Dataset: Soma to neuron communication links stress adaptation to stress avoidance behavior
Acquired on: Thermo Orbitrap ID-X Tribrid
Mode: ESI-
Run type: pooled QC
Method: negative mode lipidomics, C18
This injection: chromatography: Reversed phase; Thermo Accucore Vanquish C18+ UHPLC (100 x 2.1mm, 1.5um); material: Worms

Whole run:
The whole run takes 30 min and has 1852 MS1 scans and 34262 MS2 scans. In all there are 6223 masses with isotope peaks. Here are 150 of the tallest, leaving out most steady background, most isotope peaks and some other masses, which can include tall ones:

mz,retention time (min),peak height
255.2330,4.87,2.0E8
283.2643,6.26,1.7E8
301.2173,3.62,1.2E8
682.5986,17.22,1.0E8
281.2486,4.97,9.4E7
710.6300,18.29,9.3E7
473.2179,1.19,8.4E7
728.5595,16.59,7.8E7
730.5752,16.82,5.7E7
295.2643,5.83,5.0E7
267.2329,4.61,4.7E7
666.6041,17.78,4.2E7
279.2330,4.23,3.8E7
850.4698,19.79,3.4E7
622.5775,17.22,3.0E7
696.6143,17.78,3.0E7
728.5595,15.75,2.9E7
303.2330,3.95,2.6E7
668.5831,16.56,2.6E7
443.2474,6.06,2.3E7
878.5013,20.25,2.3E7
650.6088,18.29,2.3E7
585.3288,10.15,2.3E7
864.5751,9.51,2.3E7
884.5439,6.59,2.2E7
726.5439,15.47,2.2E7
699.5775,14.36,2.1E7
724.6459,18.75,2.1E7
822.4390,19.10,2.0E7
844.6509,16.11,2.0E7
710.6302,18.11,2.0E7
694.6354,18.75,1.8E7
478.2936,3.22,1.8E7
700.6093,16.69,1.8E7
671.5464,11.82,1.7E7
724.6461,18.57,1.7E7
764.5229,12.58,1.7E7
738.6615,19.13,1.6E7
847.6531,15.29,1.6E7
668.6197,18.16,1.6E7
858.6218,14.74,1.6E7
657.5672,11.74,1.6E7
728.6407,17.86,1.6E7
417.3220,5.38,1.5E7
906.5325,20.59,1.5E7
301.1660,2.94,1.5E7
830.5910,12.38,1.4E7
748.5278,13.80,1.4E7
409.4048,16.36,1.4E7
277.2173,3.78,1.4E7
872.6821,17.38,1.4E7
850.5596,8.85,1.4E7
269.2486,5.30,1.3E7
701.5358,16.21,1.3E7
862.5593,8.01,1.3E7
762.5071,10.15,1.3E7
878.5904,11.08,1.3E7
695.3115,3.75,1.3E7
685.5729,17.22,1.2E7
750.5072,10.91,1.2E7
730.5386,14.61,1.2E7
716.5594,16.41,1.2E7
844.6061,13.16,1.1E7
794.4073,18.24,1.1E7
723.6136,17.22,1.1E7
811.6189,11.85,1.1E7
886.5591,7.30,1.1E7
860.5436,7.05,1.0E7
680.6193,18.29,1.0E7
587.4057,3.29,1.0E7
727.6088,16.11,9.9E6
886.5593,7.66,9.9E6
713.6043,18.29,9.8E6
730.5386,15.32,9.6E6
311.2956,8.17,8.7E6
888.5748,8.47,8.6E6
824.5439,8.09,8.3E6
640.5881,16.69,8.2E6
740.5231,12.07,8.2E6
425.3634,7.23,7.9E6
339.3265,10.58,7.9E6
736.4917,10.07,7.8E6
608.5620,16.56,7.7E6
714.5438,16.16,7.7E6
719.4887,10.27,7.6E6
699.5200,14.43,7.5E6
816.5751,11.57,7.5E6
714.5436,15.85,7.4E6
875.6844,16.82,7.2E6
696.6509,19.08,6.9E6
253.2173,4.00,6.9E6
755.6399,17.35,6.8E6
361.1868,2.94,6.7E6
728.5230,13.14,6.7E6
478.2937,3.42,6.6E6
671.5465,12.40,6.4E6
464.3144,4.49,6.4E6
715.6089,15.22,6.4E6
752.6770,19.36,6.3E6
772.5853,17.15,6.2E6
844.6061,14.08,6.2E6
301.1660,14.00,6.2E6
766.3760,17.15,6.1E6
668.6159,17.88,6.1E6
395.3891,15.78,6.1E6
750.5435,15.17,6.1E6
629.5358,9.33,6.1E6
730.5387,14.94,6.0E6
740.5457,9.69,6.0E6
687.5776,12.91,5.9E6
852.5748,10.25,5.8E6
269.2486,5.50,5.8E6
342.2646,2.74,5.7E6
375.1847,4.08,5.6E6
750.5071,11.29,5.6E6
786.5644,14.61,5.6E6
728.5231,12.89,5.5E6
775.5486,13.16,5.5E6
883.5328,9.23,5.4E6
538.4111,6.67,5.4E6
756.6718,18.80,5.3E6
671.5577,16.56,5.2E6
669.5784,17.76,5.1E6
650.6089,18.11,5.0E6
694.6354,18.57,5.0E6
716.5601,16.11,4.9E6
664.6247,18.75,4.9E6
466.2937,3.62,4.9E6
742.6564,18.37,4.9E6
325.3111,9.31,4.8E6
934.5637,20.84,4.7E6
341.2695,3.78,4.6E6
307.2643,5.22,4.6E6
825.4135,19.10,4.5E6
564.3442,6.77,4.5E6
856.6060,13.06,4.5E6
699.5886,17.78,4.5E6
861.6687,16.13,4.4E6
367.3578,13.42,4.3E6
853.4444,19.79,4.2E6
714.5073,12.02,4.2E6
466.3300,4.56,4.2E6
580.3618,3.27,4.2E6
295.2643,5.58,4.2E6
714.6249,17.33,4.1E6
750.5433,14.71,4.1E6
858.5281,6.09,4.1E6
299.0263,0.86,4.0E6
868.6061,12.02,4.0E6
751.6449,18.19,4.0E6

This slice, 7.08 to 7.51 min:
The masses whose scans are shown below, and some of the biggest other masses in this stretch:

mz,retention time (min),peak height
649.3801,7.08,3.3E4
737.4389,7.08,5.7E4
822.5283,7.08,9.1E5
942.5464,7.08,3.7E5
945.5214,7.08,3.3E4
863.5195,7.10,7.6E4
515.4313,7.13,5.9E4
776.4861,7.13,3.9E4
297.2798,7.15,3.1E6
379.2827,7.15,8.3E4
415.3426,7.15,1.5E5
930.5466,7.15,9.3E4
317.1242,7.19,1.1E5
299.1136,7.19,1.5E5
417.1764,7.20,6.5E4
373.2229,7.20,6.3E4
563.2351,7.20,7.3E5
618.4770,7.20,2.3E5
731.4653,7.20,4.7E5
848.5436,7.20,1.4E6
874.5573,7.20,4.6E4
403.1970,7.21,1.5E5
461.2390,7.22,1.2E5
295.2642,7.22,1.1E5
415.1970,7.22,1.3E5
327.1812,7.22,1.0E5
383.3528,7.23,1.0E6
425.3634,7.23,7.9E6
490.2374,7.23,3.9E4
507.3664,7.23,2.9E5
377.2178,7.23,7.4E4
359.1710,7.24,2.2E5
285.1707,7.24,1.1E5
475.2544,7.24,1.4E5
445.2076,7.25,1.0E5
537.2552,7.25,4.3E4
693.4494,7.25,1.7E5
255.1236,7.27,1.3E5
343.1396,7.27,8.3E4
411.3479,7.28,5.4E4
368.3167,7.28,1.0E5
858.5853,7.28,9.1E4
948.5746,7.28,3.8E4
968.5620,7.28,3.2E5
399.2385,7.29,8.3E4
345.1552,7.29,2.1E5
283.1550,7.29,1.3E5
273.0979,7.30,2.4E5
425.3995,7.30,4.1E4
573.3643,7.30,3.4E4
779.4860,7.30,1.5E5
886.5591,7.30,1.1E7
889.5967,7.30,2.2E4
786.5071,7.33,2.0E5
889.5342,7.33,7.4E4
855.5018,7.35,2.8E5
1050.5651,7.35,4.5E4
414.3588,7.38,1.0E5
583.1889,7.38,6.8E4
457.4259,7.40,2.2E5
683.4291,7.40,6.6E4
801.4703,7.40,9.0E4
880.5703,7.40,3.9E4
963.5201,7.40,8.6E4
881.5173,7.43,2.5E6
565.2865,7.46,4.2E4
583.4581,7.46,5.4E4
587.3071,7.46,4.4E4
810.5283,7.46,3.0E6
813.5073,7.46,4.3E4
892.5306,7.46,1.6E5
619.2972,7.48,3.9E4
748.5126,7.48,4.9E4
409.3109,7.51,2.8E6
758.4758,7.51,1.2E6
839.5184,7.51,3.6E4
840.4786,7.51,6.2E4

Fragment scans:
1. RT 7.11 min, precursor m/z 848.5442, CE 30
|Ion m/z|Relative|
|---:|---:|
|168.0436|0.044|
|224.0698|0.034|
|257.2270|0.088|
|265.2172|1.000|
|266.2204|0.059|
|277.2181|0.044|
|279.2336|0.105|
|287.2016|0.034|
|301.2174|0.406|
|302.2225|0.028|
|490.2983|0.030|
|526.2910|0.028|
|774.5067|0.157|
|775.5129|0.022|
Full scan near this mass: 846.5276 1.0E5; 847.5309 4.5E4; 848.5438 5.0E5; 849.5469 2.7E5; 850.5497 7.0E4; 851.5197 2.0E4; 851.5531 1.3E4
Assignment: [M+CH3COO]- of PC 17:2_20:5, C45H76NO8P (rule-based lipid annotation). Chain lengths come from the fragments; sn-positions and double-bond positions are open.
Peak assignments: 168.0436 C4H11NO4P- | 257.2270 C19H29- | 265.2172 C17H29O2- | 277.2181 C18H29O2- | 279.2336 C18H31O2- | 301.2174 C20H29O2- | 774.5067 C44H73NO8P- (C3H6O2 lost)

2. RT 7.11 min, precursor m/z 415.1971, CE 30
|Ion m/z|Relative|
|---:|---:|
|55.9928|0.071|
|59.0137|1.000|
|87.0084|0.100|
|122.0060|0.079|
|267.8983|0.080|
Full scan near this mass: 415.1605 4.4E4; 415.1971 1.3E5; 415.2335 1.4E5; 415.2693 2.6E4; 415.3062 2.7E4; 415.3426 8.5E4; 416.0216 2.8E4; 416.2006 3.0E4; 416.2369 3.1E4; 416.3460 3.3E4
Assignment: Tentative composition C20H31O9-. (p = 0.80) The spectrum may be mixed.
Peak assignments: 59.0137 C2H3O2- | 87.0084 C3H3O3-

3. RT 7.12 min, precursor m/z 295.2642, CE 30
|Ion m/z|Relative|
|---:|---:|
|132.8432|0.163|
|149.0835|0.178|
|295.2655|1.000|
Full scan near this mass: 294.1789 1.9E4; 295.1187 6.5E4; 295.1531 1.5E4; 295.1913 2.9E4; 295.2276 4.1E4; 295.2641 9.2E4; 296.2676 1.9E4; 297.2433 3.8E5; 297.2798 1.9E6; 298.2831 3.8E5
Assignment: Tentative composition C19H35O2-. This scan alone may not settle the call. The spectrum may be mixed.

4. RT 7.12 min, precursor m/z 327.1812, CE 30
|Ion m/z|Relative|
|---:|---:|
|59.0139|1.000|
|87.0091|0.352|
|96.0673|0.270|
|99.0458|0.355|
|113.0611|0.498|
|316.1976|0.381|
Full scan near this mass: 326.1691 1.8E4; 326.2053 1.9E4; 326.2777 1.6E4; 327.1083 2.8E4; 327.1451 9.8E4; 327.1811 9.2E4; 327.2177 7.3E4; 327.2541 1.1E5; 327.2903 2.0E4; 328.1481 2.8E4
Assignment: Tentative composition C17H27O6-. (p = 0.62) The spectrum may be mixed.
Peak assignments: 59.0139 C2H3O2- | 87.0091 C3H3O3- | 99.0458 C5H7O2- | 113.0611 C6H9O2-

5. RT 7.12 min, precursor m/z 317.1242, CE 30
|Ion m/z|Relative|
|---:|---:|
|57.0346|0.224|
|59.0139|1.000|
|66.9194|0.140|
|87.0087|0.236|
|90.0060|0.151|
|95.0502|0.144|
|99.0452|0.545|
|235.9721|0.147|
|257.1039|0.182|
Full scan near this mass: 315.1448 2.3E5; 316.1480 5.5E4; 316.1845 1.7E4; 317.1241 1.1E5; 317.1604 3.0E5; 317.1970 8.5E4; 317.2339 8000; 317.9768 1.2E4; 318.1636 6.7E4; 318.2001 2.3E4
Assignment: Tentative composition C14H21O8-. (p = 0.57) The spectrum may be mixed.
Peak assignments: 57.0346 C3H5O- | 59.0139 C2H3O2- | 87.0087 C3H3O3- | 95.0502 C6H7O- | 99.0452 C5H7O2- | 257.1039 C12H17O6- (C2H4O2 lost)

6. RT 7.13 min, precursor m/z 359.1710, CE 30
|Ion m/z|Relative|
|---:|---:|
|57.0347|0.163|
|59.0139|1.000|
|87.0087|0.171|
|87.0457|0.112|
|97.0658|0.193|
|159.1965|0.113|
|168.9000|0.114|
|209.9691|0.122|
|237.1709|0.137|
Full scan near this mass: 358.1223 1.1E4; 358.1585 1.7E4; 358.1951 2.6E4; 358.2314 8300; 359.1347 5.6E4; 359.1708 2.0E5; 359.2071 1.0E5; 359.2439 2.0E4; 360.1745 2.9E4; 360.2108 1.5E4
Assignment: The ion is C17H27O8-. (p = 0.99).
Peak assignments: 57.0347 C3H5O- | 59.0139 C2H3O2- | 87.0087 C3H3O3- | 87.0457 C4H7O2- | 97.0658 C6H9O-

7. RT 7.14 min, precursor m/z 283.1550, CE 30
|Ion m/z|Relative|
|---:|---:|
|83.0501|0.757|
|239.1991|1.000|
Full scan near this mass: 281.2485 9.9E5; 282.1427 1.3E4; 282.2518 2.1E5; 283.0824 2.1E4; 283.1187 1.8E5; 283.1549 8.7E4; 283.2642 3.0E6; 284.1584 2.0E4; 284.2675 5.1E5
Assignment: The ion is C15H23O5-. This scan alone may not settle the call. The spectrum may be mixed.

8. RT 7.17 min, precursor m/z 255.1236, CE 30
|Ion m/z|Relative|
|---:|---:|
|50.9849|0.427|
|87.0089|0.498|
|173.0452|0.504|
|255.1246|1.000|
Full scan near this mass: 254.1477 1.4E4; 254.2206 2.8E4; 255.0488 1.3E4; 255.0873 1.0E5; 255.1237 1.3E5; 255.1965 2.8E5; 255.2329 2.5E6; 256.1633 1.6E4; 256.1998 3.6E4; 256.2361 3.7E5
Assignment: The ion is C13H19O5-. This scan alone may not settle the call. (p = 0.97) The spectrum may be mixed.
Peak assignments: 87.0089 C3H3O3- | 173.0452 C7H9O5- (C6H10 lost) | 255.1246 C13H19O5- (precursor)

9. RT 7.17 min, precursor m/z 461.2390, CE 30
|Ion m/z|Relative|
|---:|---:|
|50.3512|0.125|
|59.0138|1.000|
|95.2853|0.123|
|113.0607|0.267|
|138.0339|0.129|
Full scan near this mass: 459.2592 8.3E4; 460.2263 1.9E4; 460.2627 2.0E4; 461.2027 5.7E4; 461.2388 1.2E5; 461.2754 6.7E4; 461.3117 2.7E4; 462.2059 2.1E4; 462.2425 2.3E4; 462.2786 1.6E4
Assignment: The ion is C22H37O10-. This scan alone may not settle the call. (p = 0.93) The spectrum may be mixed.
Peak assignments: 59.0138 C2H3O2- | 113.0607 C6H9O2-

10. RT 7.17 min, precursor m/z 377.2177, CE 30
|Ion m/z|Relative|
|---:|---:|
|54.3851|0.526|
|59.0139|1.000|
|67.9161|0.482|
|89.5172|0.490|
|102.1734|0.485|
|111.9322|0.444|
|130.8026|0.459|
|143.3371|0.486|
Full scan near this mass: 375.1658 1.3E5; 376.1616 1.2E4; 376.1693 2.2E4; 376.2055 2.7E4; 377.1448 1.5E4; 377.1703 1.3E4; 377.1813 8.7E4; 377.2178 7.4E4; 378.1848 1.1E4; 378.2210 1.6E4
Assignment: Tentative composition C18H33O8-. Some main peaks are unassigned, so the spectrum may be mixed. The spectrum may be mixed.

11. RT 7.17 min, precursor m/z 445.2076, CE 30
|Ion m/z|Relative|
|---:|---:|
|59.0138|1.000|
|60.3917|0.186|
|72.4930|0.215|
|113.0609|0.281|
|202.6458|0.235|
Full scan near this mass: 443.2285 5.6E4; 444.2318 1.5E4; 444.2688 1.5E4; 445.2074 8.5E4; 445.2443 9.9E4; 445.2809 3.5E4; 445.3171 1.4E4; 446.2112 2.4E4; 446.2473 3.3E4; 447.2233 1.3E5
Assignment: Tentative composition C21H33O10-. (p = 0.79) The spectrum may be mixed.
Peak assignments: 59.0138 C2H3O2- | 113.0609 C6H9O2-

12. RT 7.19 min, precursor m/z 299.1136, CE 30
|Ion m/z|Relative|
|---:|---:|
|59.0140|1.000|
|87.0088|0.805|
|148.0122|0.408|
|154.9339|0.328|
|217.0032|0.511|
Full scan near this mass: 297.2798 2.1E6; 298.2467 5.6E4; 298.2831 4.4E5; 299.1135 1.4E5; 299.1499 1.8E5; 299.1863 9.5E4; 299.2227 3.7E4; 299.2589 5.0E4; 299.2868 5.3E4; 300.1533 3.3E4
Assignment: Tentative composition C14H19O7-. (p = 0.53) The spectrum may be mixed.
Peak assignments: 59.0140 C2H3O2- | 87.0088 C3H3O3-

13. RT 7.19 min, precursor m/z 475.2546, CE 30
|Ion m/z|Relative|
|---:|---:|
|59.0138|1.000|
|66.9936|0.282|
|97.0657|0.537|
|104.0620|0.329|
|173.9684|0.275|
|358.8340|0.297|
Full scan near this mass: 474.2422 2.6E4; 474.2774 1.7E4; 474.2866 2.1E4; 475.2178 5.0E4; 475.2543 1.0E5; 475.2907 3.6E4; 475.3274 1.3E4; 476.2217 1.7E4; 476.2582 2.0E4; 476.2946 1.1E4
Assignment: Tentative composition C23H39O10-. This scan alone may not settle the call. (p = 0.83).
Peak assignments: 59.0138 C2H3O2- | 97.0657 C6H9O-

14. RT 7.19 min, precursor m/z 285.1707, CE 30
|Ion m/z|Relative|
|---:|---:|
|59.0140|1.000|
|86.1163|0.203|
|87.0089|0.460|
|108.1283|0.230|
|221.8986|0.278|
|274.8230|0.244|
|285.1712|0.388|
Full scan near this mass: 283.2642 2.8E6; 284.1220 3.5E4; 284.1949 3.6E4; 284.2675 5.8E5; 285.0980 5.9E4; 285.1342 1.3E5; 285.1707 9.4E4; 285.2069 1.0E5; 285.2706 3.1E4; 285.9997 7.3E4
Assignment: Tentative composition C15H25O5-. (p = 0.59) The spectrum may be mixed.
Peak assignments: 59.0140 C2H3O2- | 87.0089 C3H3O3- | 285.1712 C15H25O5- (precursor)

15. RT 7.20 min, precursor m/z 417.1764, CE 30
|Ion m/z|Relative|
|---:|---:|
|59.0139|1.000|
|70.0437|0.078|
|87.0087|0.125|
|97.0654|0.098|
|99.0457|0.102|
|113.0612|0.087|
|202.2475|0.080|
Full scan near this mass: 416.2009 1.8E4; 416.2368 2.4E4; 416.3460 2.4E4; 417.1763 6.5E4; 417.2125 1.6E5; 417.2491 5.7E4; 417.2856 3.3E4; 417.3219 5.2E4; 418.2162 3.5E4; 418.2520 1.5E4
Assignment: The ion is C19H29O10-. This scan alone may not settle the call. (p = 0.97) The spectrum may be mixed.
Peak assignments: 59.0139 C2H3O2- | 87.0087 C3H3O3- | 97.0654 C6H9O- | 99.0457 C5H7O2- | 113.0612 C6H9O2-

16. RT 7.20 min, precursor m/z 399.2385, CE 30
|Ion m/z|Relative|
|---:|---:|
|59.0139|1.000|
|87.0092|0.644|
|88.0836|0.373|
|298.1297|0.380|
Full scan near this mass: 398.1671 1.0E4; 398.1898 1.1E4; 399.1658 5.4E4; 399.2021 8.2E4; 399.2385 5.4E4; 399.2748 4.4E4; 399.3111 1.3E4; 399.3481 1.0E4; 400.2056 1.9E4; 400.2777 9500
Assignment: The ion is C21H35O7-. (p = 0.94).
Peak assignments: 59.0139 C2H3O2- | 87.0092 C3H3O3-

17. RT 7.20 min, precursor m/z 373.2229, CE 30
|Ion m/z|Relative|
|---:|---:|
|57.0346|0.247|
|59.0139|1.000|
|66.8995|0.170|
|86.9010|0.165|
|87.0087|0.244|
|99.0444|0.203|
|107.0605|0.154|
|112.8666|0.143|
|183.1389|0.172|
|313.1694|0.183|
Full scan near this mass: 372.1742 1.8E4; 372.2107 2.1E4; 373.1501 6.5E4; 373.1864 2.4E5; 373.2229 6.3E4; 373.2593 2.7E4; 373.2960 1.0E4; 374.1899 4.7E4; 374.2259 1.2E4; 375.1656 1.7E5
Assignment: The ion is C19H33O7-. (p = 0.95).
Peak assignments: 57.0346 C3H5O- | 59.0139 C2H3O2- | 87.0087 C3H3O3- | 99.0444 C5H7O2- | 183.1389 C11H19O2-

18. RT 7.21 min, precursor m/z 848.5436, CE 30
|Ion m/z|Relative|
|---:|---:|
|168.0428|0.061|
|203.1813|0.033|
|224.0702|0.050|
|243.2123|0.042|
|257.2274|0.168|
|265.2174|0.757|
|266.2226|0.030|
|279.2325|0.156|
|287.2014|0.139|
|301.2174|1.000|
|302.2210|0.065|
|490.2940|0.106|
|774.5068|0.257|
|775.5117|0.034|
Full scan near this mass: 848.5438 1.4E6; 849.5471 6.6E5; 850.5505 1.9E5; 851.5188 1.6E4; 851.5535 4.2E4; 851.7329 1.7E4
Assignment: PC 17:2_20:5, C45H76NO8P, [M+CH3COO]-; phosphatidylcholine by its class-specific fragments. Double-bond positions are not determined.
Peak assignments: 168.0428 C4H11NO4P- | 224.0702 C7H15NO5P- | 243.2123 C18H27- | 257.2274 C19H29- | 265.2174 C17H29O2- | 279.2325 C18H31O2- | 287.2014 C19H27O2- | 301.2174 C20H29O2- | 490.2940 C24H45NO7P- | 774.5068 C44H73NO8P- (C3H6O2 lost)

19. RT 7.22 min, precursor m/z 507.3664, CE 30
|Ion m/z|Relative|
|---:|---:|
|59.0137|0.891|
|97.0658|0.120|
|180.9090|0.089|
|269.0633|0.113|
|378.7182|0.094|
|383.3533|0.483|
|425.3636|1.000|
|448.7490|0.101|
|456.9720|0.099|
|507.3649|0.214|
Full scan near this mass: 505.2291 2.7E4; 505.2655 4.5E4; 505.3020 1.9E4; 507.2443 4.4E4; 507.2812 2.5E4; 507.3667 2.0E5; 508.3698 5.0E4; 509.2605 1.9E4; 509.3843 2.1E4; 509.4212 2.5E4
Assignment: Unknown.

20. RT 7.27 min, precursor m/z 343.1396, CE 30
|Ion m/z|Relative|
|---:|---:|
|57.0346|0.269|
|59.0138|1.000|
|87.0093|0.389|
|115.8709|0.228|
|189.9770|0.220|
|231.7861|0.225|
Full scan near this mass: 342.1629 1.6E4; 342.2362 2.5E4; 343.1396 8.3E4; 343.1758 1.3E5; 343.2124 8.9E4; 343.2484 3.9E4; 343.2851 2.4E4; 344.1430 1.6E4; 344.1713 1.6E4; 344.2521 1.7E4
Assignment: The ion is C16H23O8-. (p = 0.99).
Peak assignments: 57.0346 C3H5O- | 59.0138 C2H3O2- | 87.0093 C3H3O3-

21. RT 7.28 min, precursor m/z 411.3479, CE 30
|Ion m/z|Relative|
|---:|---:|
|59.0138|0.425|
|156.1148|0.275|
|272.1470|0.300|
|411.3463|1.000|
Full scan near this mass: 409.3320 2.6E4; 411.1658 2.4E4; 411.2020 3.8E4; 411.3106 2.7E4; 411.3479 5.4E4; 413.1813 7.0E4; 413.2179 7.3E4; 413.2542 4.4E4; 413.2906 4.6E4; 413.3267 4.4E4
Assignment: Tentative composition C25H47O4-. This scan alone may not settle the call. (p = 0.88) The spectrum may be mixed.
Peak assignments: 59.0138 C2H3O2- | 411.3463 C25H47O4- (precursor)

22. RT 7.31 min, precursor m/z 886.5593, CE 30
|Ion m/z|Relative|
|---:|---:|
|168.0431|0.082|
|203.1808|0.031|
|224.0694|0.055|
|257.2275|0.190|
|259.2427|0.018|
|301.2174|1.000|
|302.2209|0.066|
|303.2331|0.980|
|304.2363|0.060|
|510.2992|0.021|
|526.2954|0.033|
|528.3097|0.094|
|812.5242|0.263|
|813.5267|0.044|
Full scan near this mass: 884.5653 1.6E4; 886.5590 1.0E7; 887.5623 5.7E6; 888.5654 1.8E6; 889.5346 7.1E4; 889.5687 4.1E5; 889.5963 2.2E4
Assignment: Level 3: PC 20:4_20:5 | C48H78NO8P | [M+CH3COO]-.
Peak assignments: 168.0431 C4H11NO4P- | 224.0694 C7H15NO5P- | 257.2275 C19H29- | 301.2174 C20H29O2- | 303.2331 C20H31O2- | 528.3097 C27H47NO7P- | 812.5242 C47H75NO8P- (C3H6O2 lost)

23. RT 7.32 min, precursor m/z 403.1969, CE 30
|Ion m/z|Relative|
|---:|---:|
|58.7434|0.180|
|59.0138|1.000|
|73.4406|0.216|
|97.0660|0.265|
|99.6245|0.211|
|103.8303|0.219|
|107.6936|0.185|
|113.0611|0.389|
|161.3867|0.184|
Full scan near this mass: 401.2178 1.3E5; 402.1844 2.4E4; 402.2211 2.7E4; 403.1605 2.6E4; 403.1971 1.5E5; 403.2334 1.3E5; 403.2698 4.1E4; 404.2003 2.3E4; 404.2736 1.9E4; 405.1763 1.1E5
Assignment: The ion is C19H31O9-. (p = 0.99) The spectrum may be mixed.
Peak assignments: 59.0138 C2H3O2- | 97.0660 C6H9O- | 113.0611 C6H9O2-

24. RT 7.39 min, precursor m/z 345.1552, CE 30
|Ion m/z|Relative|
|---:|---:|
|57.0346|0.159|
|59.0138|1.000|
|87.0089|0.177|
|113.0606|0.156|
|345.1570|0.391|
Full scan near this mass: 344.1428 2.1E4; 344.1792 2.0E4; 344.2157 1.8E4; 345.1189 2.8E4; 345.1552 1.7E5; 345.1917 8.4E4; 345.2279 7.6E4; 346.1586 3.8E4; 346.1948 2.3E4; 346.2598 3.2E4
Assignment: The ion is C16H25O8-. (p = 0.97).
Peak assignments: 57.0346 C3H5O- | 59.0138 C2H3O2- | 87.0089 C3H3O3- | 113.0606 C6H9O2- | 345.1570 C16H25O8- (precursor)

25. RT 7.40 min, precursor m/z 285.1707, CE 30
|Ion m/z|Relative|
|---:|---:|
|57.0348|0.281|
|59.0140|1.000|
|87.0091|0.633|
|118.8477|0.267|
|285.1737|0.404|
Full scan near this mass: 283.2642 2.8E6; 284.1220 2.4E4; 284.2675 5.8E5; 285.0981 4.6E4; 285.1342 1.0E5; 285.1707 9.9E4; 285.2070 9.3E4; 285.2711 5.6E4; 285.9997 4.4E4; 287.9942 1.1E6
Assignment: The ion is C15H25O5-. (p = 0.94).
Peak assignments: 57.0348 C3H5O- | 59.0140 C2H3O2- | 87.0091 C3H3O3- | 285.1737 C15H25O5- (precursor)

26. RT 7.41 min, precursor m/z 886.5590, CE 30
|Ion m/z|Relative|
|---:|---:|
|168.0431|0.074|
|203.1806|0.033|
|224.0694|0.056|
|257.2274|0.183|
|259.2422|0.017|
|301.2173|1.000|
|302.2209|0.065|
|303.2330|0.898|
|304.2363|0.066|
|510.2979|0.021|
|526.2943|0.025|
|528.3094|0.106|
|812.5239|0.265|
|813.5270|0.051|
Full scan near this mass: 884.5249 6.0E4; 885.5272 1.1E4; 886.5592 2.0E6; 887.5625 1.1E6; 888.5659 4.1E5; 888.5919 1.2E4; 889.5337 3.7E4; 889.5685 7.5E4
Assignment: PC 20:4_20:5, C48H78NO8P, [M+CH3COO]-; phosphatidylcholine by its class-specific fragments. Chain lengths come from the fragments; sn-positions and double-bond positions are open.
Peak assignments: 168.0431 C4H11NO4P- | 224.0694 C7H15NO5P- | 257.2274 C19H29- | 301.2173 C20H29O2- | 303.2330 C20H31O2- | 528.3094 C27H47NO7P- | 812.5239 C47H75NO8P- (C3H6O2 lost)

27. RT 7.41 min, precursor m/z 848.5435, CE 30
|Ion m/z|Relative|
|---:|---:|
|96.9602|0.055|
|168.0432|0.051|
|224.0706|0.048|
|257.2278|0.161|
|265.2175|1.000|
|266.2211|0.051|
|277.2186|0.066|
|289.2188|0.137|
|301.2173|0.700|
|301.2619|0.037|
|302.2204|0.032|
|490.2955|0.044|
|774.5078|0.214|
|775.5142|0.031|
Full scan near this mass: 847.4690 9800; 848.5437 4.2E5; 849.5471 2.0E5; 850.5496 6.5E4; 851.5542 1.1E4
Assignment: Fragments are those of a phosphatidylcholine. Mass fits PC 17:2_20:5, C45H76NO8P, as [M+CH3COO]-. Chain lengths come from the fragments; sn-positions and double-bond positions are open.
Peak assignments: 168.0432 C4H11NO4P- | 257.2278 C19H29- | 265.2175 C17H29O2- | 301.2173 C20H29O2- | 774.5078 C44H73NO8P- (C3H6O2 lost)

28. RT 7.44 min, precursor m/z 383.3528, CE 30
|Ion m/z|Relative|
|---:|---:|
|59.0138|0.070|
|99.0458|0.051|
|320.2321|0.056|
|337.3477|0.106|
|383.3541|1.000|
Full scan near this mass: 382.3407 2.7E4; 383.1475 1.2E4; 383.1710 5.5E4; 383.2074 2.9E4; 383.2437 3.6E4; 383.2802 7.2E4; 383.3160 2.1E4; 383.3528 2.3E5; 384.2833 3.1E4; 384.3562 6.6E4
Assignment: The ion is C24H47O3-. (p = 0.91).
Peak assignments: 59.0138 C2H3O2- | 99.0458 C5H7O2- | 337.3477 C23H45O- (CH2O2 lost) | 383.3541 C24H47O3- (precursor)

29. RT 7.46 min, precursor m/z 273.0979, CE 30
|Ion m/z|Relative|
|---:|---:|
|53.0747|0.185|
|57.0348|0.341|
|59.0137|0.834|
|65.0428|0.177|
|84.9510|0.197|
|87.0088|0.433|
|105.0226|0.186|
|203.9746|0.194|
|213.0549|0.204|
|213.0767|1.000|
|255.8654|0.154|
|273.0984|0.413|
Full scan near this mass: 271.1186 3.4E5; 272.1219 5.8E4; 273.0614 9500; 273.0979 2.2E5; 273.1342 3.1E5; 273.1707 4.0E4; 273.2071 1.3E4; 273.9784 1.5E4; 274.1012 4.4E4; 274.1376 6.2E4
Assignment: The ion is C12H17O7-. (p = 0.99).
Peak assignments: 57.0348 C3H5O- | 59.0137 C2H3O2- | 87.0088 C3H3O3- | 213.0767 C10H13O5- (C2H4O2 lost) | 273.0984 C12H17O7- (precursor)

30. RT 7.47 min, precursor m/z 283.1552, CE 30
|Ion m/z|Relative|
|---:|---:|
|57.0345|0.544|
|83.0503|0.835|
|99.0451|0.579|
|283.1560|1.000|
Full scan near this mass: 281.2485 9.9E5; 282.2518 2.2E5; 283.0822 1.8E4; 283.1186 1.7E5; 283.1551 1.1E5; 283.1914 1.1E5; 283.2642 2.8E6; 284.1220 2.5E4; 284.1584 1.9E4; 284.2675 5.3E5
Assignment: The ion is C15H23O5-. (p = 0.94).
Peak assignments: 57.0345 C3H5O- | 83.0503 C5H7O- | 99.0451 C5H7O2- | 283.1560 C15H23O5- (precursor)

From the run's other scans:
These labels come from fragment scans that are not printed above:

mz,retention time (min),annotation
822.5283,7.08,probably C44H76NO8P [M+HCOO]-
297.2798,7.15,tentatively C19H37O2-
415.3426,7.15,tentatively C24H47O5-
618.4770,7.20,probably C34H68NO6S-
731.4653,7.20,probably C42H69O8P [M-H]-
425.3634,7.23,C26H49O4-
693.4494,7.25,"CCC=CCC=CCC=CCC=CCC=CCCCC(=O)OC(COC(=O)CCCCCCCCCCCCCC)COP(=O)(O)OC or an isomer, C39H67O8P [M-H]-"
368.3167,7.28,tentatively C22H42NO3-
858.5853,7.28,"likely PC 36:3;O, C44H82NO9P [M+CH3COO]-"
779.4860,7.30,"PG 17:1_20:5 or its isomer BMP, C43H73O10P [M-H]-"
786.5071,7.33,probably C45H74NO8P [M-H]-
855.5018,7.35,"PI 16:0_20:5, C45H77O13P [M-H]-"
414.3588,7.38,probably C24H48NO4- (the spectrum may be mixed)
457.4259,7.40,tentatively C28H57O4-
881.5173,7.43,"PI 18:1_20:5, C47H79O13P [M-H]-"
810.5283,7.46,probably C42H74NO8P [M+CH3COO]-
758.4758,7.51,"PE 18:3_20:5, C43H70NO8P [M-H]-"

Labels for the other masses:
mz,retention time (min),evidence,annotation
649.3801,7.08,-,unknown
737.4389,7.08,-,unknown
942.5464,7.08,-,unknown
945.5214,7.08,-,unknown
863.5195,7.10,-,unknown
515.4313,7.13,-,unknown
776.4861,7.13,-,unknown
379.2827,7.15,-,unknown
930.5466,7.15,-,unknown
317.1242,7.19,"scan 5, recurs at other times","tentatively C14H21O8- (the spectrum may be mixed) (perhaps background, or a peak's tail)"
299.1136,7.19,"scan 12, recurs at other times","tentatively C14H19O7- (the spectrum may be mixed) (perhaps background, or a peak's tail)"
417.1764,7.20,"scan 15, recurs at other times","probably C19H29O10- (the spectrum may be mixed) (perhaps background, or a peak's tail)"
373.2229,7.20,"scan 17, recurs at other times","C19H33O7- (perhaps background, or a peak's tail)"
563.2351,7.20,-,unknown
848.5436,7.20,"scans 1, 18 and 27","PC 17:2_20:5, C45H76NO8P [M+CH3COO]-"
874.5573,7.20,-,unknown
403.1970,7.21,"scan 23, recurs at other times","C19H31O9- (the spectrum may be mixed) (perhaps background, or a peak's tail)"
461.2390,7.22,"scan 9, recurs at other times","probably C22H37O10- (the spectrum may be mixed) (perhaps background, or a peak's tail)"
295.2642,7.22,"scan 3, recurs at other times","tentatively C19H35O2- (the spectrum may be mixed) (perhaps background, or a peak's tail)"
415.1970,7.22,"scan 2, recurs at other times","tentatively C20H31O9- (the spectrum may be mixed) (perhaps background, or a peak's tail)"
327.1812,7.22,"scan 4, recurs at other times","tentatively C17H27O6- (the spectrum may be mixed) (perhaps background, or a peak's tail)"
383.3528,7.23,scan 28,C24H47O3-
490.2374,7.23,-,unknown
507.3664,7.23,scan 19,unknown
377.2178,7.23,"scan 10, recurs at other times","tentatively C18H33O8- (the spectrum may be mixed) (perhaps background, or a peak's tail)"
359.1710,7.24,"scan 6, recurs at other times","C17H27O8- (perhaps background, or a peak's tail)"
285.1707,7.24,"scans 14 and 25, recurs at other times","tentatively C15H25O5- (the spectrum may be mixed) (perhaps background, or a peak's tail)"
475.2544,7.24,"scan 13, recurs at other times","tentatively C23H39O10- (perhaps background, or a peak's tail)"
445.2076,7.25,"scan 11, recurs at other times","tentatively C21H33O10- (the spectrum may be mixed) (perhaps background, or a peak's tail)"
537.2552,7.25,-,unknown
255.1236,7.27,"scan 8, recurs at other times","probably C13H19O5- (the spectrum may be mixed) (perhaps background, or a peak's tail)"
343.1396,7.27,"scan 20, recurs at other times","C16H23O8- (perhaps background, or a peak's tail)"
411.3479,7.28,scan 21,tentatively C25H47O4- (the spectrum may be mixed)
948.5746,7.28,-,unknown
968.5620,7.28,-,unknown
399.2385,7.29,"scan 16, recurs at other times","C21H35O7- (perhaps background, or a peak's tail)"
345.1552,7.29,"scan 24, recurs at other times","C16H25O8- (perhaps background, or a peak's tail)"
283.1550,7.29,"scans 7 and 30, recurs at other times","probably C15H23O5- (the spectrum may be mixed) (perhaps background, or a peak's tail)"
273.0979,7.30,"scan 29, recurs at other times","C12H17O7- (perhaps background, or a peak's tail)"
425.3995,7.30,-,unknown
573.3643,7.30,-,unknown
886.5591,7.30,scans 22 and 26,"PC 20:4_20:5, C48H78NO8P [M+CH3COO]-"
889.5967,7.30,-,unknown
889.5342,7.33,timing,probably [M+NO3]- of the molecule that gives 886.5591 (PC 20:4_20:5)
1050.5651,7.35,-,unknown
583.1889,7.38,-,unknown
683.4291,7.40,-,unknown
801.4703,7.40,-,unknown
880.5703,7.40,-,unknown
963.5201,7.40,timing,probably [M-H+CH3COONa]- of the molecule that gives 881.5173 (PI 18:1_20:5)
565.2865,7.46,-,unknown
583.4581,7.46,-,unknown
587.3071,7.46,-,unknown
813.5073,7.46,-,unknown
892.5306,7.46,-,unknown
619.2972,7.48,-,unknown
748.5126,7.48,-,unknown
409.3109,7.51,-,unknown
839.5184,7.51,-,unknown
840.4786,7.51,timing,probably [M-H+CH3COONa]- of the molecule that gives 758.4758 (PE 18:3_20:5)

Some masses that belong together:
- At 7.30 min, 2 masses probably come from one molecule, PC 20:4_20:5 (C48H78NO8P): 886.5591 [M+CH3COO]- and 889.5342 [M+NO3]-.
- At 7.43 min, 2 masses probably come from one molecule, PI 18:1_20:5 (C47H79O13P): 881.5173 [M-H]- and 963.5201 [M-H+CH3COONa]-.
- At 7.51 min, 2 masses probably come from one molecule, PE 18:3_20:5 (C43H70NO8P): 758.4758 [M-H]- and 840.4786 [M-H+CH3COONa]-.